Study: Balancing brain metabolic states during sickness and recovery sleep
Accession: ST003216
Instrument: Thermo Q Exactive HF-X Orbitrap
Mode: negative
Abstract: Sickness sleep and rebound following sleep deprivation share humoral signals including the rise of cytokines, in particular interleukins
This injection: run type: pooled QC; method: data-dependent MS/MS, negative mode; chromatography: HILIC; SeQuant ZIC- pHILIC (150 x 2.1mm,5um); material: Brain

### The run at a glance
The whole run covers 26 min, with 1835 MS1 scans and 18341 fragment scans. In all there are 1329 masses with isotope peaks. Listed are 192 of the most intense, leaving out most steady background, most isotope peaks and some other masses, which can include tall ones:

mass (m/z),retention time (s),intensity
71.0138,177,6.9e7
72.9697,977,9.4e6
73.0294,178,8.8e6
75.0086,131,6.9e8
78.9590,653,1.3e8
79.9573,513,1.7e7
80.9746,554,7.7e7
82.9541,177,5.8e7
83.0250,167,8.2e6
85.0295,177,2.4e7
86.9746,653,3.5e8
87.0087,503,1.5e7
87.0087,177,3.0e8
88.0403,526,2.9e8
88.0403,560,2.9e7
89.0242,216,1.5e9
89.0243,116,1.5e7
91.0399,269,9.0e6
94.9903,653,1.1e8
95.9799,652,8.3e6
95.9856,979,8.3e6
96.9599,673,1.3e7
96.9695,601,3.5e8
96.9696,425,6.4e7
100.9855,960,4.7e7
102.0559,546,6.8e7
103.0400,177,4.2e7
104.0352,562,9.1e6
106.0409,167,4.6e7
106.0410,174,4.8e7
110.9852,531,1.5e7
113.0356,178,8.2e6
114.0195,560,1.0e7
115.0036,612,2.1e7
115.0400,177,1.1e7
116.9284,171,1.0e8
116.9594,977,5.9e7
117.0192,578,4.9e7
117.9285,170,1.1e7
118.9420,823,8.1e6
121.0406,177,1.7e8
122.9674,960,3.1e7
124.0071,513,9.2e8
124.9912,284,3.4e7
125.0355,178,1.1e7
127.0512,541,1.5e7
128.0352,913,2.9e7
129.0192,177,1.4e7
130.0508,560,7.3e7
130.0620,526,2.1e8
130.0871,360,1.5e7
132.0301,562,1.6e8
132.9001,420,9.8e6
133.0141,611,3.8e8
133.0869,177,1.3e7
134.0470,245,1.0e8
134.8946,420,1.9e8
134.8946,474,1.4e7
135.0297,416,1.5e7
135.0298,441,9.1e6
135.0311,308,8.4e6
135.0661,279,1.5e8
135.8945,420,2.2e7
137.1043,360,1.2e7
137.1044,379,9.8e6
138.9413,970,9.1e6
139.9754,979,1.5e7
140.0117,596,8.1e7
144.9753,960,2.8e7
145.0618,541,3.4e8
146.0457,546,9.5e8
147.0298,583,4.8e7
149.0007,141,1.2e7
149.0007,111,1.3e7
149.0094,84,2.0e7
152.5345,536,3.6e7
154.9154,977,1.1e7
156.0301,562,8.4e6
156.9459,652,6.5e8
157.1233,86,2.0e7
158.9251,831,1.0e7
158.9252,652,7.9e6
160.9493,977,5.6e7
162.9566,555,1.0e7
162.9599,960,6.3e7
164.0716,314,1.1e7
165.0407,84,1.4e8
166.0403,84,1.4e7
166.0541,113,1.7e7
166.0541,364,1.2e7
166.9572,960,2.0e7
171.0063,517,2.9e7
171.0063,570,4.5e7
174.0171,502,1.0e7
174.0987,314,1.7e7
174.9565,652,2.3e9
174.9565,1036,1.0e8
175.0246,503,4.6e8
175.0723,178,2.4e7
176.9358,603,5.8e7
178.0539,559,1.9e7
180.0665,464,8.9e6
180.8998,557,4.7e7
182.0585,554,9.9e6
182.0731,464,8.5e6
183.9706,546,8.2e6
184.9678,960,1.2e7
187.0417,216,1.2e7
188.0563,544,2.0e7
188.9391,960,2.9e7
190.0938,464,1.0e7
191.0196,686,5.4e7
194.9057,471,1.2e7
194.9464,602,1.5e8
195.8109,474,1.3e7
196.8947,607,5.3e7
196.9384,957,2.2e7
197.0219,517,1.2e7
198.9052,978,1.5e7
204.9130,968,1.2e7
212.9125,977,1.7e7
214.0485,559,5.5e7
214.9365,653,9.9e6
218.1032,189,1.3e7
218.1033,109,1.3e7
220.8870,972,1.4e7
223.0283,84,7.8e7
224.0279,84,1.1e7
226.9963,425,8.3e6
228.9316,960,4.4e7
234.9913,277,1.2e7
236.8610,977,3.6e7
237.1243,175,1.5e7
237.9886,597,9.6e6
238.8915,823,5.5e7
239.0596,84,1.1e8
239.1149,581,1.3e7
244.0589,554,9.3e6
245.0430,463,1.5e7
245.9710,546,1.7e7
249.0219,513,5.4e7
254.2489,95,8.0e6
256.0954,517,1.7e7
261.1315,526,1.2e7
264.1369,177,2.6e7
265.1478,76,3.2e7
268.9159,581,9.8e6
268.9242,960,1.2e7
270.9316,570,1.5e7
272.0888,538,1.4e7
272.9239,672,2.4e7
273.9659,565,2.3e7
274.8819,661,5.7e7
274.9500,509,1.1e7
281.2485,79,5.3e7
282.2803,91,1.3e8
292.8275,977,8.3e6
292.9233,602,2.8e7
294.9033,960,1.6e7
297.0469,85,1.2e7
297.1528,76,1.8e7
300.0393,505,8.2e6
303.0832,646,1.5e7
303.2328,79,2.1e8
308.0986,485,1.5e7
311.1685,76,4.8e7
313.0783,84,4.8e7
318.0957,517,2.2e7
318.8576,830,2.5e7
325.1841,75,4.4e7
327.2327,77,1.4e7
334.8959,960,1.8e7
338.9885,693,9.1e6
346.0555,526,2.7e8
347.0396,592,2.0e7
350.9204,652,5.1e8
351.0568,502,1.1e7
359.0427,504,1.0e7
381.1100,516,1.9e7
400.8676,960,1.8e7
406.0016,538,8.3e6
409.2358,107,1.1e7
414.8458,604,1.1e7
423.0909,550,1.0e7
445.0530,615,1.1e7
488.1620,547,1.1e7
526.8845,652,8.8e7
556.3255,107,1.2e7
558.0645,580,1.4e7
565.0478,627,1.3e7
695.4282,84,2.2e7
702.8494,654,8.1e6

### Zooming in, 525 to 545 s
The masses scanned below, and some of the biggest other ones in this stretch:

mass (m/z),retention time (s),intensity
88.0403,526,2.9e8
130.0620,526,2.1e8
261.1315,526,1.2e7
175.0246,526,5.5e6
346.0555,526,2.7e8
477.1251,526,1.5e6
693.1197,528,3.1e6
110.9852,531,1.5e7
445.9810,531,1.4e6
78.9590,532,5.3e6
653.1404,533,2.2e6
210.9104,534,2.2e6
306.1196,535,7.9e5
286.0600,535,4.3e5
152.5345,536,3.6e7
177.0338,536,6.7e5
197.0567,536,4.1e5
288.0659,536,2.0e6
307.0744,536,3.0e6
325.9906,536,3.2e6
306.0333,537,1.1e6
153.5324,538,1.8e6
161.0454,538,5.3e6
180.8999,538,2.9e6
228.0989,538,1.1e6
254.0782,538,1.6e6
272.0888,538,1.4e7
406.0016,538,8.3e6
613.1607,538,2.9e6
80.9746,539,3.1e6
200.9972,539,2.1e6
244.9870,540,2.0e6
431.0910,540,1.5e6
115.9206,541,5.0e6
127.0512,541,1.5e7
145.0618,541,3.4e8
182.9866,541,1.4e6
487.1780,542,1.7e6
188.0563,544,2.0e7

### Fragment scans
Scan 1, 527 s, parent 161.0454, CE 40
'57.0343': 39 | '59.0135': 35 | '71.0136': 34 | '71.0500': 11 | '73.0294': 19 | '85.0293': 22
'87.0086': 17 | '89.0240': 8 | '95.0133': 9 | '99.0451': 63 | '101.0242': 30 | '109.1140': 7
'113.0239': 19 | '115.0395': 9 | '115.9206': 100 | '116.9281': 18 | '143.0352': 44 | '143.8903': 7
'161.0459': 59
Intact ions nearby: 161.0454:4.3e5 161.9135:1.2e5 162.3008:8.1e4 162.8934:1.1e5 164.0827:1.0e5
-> Composition C6H9O5-; not identified further.
Peaks:
- 57.0343 = C3H5O- loss of C3H4O4
- 59.0135 = C2H3O2- loss of C4H6O3
- 71.0136 = C3H3O2- loss of C3H6O3
- 71.0500 = C4H7O- loss of C2H2O4
- 73.0294 = C3H5O2- loss of C3H4O3
- 85.0293 = C4H5O2- loss of C2H4O3
- 87.0086 = C3H3O3- loss of C3H6O2
- 89.0240 = C3H5O3- loss of C3H4O2
- 95.0133 = C5H3O2-
- 99.0451 = C5H7O2- loss of CH2O3
- 101.0242 = C4H5O3- loss of C2H4O2
- 113.0239 = C5H5O3- loss of CH4O2
- 115.0395 = C5H7O3- loss of CH2O2
- 143.0352 = C6H7O4- loss of H2O
- 161.0459 = precursor

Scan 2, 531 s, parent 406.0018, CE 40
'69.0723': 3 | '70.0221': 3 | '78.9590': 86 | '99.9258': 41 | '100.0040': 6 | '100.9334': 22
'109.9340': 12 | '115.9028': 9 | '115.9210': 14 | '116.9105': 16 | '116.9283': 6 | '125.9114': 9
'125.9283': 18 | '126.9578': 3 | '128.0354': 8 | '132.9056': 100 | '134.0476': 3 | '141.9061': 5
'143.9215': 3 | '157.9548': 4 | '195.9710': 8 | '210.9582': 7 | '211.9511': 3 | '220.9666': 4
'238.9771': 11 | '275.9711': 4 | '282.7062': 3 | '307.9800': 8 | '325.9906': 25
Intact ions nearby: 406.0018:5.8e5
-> Reads as inorganic or metal-containing ion.

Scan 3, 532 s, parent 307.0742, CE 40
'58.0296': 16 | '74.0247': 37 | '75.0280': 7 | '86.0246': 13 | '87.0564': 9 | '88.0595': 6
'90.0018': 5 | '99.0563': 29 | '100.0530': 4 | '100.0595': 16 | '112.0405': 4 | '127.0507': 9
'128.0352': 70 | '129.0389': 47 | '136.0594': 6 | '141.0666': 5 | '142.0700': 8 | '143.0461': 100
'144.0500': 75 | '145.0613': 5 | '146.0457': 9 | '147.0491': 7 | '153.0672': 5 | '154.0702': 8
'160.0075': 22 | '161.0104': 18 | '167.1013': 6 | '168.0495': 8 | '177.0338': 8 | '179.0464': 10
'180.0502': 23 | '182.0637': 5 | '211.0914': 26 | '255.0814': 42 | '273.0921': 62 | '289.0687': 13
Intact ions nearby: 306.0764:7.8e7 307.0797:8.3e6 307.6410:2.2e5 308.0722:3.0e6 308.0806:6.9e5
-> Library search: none. No formula scored well. By mass alone: 146.0457 C5H8NO4-, 143.0461 C5H7N2O3-, 141.0666 C6H9N2O2-, 128.0352 C5H6NO3-, 127.0507 C5H7N2O2-, 99.0563 C4H7N2O-, 87.0564 C3H7N2O-, 86.0246 C3H4NO2-, 74.0247 C2H4NO2-, 58.0296 C2H4NO-. The spectrum may be mixed.

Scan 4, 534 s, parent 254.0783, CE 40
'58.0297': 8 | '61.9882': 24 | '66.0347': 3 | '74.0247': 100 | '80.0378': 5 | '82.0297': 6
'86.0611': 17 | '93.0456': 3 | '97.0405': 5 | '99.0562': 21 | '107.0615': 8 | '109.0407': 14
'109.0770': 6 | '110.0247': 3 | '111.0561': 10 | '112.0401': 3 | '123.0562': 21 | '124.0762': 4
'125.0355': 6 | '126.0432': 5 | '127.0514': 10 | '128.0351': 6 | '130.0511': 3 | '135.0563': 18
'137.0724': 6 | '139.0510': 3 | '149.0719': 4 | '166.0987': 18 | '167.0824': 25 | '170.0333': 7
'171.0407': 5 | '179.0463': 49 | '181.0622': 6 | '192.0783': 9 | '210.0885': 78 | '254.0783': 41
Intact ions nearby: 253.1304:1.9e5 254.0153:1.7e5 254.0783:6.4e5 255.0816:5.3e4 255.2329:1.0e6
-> Composition C10H12N3O5-; not identified further. Class: Carboxylic acids and derivatives.
Peaks:
- 58.0297 = C2H4NO- loss of C8H8N2O4
- 74.0247 = C2H4NO2- loss of C8H8N2O3
- 82.0297 = C4H4NO- loss of C6H8N2O4
- 86.0611 = C4H8NO- loss of C6H4N2O4
- 97.0405 = C4H5N2O- loss of C6H7NO4
- 99.0562 = C4H7N2O- loss of C6H5NO4
- 107.0615 = C6H7N2- loss of C4H5NO5
- 109.0407 = C5H5N2O- loss of C5H7NO4
- 109.0770 = C6H9N2- loss of C4H3NO5
- 111.0561 = C5H7N2O- loss of C5H5NO4
- 123.0562 = C6H7N2O- loss of C4H5NO4
- 124.0762 = C7H10NO- loss of C3H2N2O4
- 125.0355 = C5H5N2O2- loss of C5H7NO3
- 127.0514 = C5H7N2O2- loss of C5H5NO3
- 128.0351 = C5H6NO3- loss of C5H6N2O2
- 135.0563 = C7H7N2O- loss of C3H5NO4
- 137.0724 = C7H9N2O- loss of C3H3NO4
- 149.0719 = C8H9N2O- loss of C2H3NO4
- 166.0987 = C8H12N3O- loss of C2O4
- 167.0824 = C8H11N2O2- loss of C2HNO3
- 171.0407 = C6H7N2O4- loss of C4H5NO
- 179.0463 = C8H7N2O3- loss of C2H5NO2
- 181.0622 = C8H9N2O3- loss of C2H3NO2
- 192.0783 = C9H10N3O2- loss of CH2O3
- 210.0885 = C9H12N3O3- loss of CO2
- 254.0783 = precursor

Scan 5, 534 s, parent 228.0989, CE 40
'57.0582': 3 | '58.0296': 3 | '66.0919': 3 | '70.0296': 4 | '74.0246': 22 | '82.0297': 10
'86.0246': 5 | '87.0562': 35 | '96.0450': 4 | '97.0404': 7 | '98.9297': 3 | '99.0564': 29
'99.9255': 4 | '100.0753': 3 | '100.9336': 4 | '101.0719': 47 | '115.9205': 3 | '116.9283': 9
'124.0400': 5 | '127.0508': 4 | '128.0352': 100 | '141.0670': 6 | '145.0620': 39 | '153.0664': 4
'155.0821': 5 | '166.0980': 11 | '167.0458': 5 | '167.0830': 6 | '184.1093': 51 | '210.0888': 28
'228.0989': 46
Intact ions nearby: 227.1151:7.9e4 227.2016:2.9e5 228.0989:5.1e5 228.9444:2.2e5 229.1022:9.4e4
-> Likely formula C9H15N3O4 ([M-H]-, ion C9H14N3O4-). Class: Carboxylic acids and derivatives.
Peaks:
- 70.0296 = C3H4NO- loss of C6H10N2O3
- 74.0246 = C2H4NO2- loss of C7H10N2O2
- 82.0297 = C4H4NO- loss of C5H10N2O3
- 86.0246 = C3H4NO2- loss of C6H10N2O2
- 87.0562 = C3H7N2O- loss of C6H7NO3
- 97.0404 = C4H5N2O- loss of C5H9NO3
- 99.0564 = C4H7N2O- loss of C5H7NO3
- 101.0719 = C4H9N2O- loss of C5H5NO3
- 124.0400 = C6H6NO2- loss of C3H8N2O2
- 128.0352 = C5H6NO3- loss of C4H8N2O
- 141.0670 = C6H9N2O2- loss of C3H5NO2
- 145.0620 = C5H9N2O3- loss of C4H5NO
- 155.0821 = C7H11N2O2- loss of C2H3NO2
- 166.0980 = C8H12N3O- loss of CH2O3
- 167.0458 = C7H7N2O3- loss of C2H7NO
- 167.0830 = C8H11N2O2- loss of CH3NO2
- 184.1093 = C8H14N3O2- loss of CO2
- 210.0888 = C9H12N3O3- loss of H2O
- 228.0989 = precursor

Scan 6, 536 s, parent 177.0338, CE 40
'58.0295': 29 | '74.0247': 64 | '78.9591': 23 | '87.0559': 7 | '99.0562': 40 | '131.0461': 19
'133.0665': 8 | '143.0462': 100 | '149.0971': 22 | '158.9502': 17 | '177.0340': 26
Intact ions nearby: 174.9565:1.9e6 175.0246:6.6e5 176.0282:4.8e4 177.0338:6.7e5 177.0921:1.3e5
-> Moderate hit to Cys-gly, NC(CS)C(=O)NCC(=O)O; C5H10N2O3S as [M-H]-. The formula is firmer than the structure. (Carboxylic acids and derivatives).
Peaks:
- 58.0295 = C2H4NO- loss of C3H5NO2S
- 74.0247 = C2H4NO2- loss of C3H5NOS
- 99.0562 = C4H7N2O- loss of CH2O2S
- 131.0461 = C4H7N2O3- loss of CH2S
- 143.0462 = C5H7N2O3- loss of H2S
- 177.0340 = precursor

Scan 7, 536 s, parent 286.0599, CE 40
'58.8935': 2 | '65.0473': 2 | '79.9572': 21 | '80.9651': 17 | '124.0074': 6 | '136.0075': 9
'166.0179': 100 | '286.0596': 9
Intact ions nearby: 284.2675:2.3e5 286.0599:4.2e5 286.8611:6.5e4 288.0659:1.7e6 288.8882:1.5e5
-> Likely formula C8H17NO8S ([M-H]-, ion C8H16NO8S-).
Peaks:
- 80.9651 = HO3S-
- 124.0074 = C2H6NO3S- loss of C6H10O5
- 136.0075 = C3H6NO3S- loss of C5H10O5
- 166.0179 = C4H8NO4S- loss of C4H8O4
- 286.0596 = precursor
Structure candidates for C8H17NO8S [M-H]-, most likely first:
- O=S(=O)(O)CCNC1OC(CO)C(O)C(O)C1O: 0.11
- O=CC(NCCS(=O)(=O)O)C(O)C(O)C(O)CO (in silico): 0.06
- O=C(CNCCS(=O)(=O)O)C(O)C(O)C(O)CO: 0.04
- not listed: 0.79

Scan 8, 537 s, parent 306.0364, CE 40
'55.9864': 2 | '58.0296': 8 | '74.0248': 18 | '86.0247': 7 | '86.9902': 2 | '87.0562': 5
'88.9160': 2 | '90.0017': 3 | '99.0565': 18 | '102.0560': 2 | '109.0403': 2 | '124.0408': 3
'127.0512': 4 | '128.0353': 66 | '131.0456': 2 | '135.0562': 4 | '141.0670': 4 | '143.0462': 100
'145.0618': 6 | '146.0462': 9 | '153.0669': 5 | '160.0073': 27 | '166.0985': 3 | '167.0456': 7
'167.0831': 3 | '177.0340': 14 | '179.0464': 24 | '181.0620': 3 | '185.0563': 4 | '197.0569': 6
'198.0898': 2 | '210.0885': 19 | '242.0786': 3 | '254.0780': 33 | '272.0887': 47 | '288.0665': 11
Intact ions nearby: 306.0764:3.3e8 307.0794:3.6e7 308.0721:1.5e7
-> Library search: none. No formula scored well. By mass alone: 99.0565 C4H7N2O-, 87.0562 C3H7N2O-, 86.0247 C3H4NO2-, 74.0248 C2H4NO2-, 58.0296 C2H4NO-. The spectrum may be mixed.

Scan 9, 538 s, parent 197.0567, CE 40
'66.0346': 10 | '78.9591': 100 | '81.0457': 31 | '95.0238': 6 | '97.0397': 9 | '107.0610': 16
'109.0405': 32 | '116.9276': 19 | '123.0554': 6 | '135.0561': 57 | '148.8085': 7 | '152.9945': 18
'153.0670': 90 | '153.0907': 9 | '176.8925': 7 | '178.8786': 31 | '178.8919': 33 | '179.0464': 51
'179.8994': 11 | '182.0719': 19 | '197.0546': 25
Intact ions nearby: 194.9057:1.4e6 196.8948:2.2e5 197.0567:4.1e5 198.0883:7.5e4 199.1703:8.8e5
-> Composition C8H9N2O4-; not identified further.
Peaks:
- 66.0346 = C4H4N- loss of C4H5NO4
- 81.0457 = C4H5N2- loss of C4H4O4
- 97.0397 = C4H5N2O- loss of C4H4O3
- 107.0610 = C6H7N2- loss of C2H2O4
- 109.0405 = C5H5N2O- loss of C3H4O3
- 123.0554 = C6H7N2O- loss of C2H2O3
- 135.0561 = C7H7N2O- loss of CH2O3
- 153.0670 = C7H9N2O2- loss of CO2
- 179.0464 = C8H7N2O3- loss of H2O
- 197.0546 = precursor

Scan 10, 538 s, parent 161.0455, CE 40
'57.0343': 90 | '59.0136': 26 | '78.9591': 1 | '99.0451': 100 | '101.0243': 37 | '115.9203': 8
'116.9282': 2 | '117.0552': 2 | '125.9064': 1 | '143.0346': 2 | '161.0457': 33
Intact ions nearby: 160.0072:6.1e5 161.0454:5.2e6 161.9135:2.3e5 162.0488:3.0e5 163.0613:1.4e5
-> [M-H]- of Meglutol (C6H10O5); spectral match. O=C(O)CC(C)(O)CC(=O)O. (Lipids and lipid-like molecules > Fatty Acyls).
Peaks:
- 57.0343 = C3H5O- loss of C3H4O4
- 59.0136 = C2H3O2- acetate or sugar cross-ring ion
- 99.0451 = C5H7O2- loss of CH2O3
- 101.0243 = C4H5O3- (piece *C(C)(O)CC(=O)O)
- 117.0552 = C5H9O3- loss of CO2
- 161.0457 = precursor

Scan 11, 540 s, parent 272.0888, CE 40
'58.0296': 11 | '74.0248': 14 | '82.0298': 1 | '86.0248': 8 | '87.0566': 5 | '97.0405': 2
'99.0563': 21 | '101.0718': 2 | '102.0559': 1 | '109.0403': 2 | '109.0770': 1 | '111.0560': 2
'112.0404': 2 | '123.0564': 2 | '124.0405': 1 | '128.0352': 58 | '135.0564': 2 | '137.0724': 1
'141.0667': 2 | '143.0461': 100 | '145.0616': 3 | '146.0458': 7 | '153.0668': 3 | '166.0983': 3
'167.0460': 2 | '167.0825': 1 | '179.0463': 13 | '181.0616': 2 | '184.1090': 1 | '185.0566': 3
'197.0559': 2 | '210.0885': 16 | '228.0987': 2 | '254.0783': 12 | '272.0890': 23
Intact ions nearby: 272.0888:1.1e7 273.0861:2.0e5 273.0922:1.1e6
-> Composition C10H14N3O6-; not identified further. Class: Carboxylic acids and derivatives.
Peaks:
- 58.0296 = C2H4NO-
- 74.0248 = C2H4NO2- loss of C8H10N2O4
- 86.0248 = C3H4NO2- loss of C7H10N2O4
- 87.0566 = C3H7N2O- loss of C7H7NO5
- 99.0563 = C4H7N2O- loss of C6H7NO5
- 128.0352 = C5H6NO3- loss of C5H8N2O3
- 143.0461 = C5H7N2O3- loss of C5H7NO3
- 146.0458 = C5H8NO4- loss of C5H6N2O2
- 179.0463 = C8H7N2O3- loss of C2H7NO3
- 210.0885 = C9H12N3O3- loss of CH2O3
- 254.0783 = C10H12N3O5- loss of H2O
- 272.0890 = precursor

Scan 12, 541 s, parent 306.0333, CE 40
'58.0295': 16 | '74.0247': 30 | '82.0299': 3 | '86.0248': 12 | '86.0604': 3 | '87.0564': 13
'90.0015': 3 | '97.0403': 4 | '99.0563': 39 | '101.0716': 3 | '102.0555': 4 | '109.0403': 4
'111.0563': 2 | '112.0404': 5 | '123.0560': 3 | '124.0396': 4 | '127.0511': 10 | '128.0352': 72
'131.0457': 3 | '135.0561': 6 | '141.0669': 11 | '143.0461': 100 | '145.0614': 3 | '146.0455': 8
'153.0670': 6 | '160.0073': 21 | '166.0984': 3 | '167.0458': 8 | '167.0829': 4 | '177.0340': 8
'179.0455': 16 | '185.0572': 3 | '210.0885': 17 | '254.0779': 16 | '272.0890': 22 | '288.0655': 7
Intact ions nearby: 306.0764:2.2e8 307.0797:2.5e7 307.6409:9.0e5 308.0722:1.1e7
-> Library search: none. Ranked ion formulas (unconfirmed): C8H12N5O4S2- 0.39. By mass alone: 143.0461 C5H7N2O3-, 128.0352 C5H6NO3-, 127.0511 C5H7N2O2-, 112.0404 C5H6NO2-, 99.0563 C4H7N2O-, 87.0564 C3H7N2O-, 86.0248 C3H4NO2-, 74.0247 C2H4NO2-, 58.0295 C2H4NO-. The spectrum may be mixed.

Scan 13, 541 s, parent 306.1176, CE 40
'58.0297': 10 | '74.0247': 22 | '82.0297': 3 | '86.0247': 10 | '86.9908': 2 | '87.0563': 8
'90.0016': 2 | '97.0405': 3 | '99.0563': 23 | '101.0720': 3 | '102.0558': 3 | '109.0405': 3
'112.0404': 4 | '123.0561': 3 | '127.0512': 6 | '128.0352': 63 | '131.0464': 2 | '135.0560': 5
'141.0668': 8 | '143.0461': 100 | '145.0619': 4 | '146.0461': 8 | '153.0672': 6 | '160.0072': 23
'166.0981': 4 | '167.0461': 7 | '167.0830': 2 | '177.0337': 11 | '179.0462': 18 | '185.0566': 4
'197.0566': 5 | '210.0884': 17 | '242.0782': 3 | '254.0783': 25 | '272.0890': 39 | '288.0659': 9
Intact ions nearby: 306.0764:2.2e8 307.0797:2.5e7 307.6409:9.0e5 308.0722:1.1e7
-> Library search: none. No formula scored well. By mass alone: 153.0672 C7H9N2O2-, 143.0461 C5H7N2O3-, 141.0668 C6H9N2O2-, 128.0352 C5H6NO3-, 127.0512 C5H7N2O2-, 99.0563 C4H7N2O-, 87.0563 C3H7N2O-, 86.0247 C3H4NO2-, 74.0247 C2H4NO2-, 58.0297 C2H4NO-. The spectrum may be mixed.

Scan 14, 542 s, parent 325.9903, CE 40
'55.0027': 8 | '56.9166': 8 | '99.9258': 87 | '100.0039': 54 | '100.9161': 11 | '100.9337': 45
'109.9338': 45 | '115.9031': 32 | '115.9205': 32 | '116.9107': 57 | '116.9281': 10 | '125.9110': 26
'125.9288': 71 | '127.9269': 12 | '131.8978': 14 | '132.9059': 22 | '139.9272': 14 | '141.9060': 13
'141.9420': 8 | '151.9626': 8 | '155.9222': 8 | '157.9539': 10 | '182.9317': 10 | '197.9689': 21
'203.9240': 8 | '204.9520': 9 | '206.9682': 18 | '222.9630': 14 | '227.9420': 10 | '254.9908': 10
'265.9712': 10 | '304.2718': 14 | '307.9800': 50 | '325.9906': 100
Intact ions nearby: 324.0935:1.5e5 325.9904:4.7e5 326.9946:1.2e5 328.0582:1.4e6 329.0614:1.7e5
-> Reads as inorganic or metal-containing ion.

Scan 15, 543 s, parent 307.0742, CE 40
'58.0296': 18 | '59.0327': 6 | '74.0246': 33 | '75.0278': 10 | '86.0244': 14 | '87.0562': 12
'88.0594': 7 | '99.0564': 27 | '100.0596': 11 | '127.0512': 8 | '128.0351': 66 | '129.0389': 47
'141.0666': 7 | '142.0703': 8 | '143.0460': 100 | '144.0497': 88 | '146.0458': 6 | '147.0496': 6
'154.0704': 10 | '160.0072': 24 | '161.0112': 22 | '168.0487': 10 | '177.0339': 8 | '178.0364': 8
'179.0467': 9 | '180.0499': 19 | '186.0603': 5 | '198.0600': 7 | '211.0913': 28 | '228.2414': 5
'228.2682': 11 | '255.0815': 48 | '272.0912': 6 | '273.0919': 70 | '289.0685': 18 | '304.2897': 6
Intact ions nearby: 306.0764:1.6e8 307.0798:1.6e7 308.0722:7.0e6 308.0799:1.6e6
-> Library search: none. No formula scored well. By mass alone: 146.0458 C5H8NO4-, 143.0460 C5H7N2O3-, 141.0666 C6H9N2O2-, 128.0351 C5H6NO3-, 127.0512 C5H7N2O2-, 99.0564 C4H7N2O-, 87.0562 C3H7N2O-, 86.0244 C3H4NO2-, 74.0246 C2H4NO2-, 58.0296 C2H4NO-. The spectrum may be mixed.

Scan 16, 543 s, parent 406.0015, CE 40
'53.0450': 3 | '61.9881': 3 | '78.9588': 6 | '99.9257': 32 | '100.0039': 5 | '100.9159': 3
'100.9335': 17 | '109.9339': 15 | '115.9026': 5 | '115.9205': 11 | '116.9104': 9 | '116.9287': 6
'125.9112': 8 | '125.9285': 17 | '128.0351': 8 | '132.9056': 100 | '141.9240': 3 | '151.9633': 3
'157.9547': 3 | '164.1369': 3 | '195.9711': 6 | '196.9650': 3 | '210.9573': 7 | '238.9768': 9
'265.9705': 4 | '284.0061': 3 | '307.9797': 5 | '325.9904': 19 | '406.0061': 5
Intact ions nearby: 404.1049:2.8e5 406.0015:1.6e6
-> Reads as inorganic or metal-containing ion.

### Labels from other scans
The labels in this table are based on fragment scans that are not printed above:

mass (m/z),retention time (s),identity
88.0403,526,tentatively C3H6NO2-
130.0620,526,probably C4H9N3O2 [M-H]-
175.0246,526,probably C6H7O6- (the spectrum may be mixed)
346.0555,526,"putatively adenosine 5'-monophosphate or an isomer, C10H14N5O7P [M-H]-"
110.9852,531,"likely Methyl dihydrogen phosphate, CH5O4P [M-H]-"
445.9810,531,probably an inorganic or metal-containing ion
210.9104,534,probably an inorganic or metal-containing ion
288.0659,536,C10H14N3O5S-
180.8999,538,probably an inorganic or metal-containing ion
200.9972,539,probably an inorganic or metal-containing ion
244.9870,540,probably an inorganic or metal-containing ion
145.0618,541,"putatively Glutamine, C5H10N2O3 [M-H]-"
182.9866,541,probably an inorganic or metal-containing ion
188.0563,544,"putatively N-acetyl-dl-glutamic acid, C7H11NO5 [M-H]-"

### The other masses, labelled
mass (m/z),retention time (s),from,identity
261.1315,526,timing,probably [2M-H]- of the molecule that gives 130.0620 (C4H9N3O2)
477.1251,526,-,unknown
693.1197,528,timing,probably [2M-H]- of the molecule that gives 346.0555 (putatively adenosine 5'-monophosphate or an isomer)
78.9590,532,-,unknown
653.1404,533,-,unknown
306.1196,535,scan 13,unknown
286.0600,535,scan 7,probably C8H17NO8S [M-H]-
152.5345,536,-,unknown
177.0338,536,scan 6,"tentatively Cys-gly or an isomer, C5H10N2O3S [M-H]-"
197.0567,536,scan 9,C8H9N2O4-
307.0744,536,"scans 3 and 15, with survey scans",probably an isotope peak of 306.0764
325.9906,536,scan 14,probably an inorganic or metal-containing ion
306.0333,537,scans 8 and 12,unknown
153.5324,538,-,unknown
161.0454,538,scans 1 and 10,"putatively Meglutol, C6H10O5 [M-H]-"
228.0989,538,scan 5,probably C9H15N3O4 [M-H]-
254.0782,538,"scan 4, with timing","C10H12N3O5-, probably an in-source fragment of the molecule that gives 272.0888 (C10H14N3O6-)"
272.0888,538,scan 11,C10H14N3O6-
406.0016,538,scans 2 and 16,probably an inorganic or metal-containing ion
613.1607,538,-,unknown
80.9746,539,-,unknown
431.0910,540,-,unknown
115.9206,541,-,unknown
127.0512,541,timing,probably [M-H-H2O]- of the molecule that gives 145.0618 (putatively Glutamine)
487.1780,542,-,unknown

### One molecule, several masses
- At 526 s, 2 masses probably come from one molecule, C4H9N3O2: 130.0620 [M-H]- and 261.1315 [2M-H]-.
- At 526 s, 2 masses probably come from one molecule, putatively adenosine 5'-monophosphate or an isomer (C10H14N5O7P): 346.0555 [M-H]- and 693.1197 [2M-H]-.
- At 541 s, 2 masses probably come from one molecule, putatively Glutamine (C5H10N2O3): 145.0618 [M-H]- and 127.0512 [M-H-H2O]-.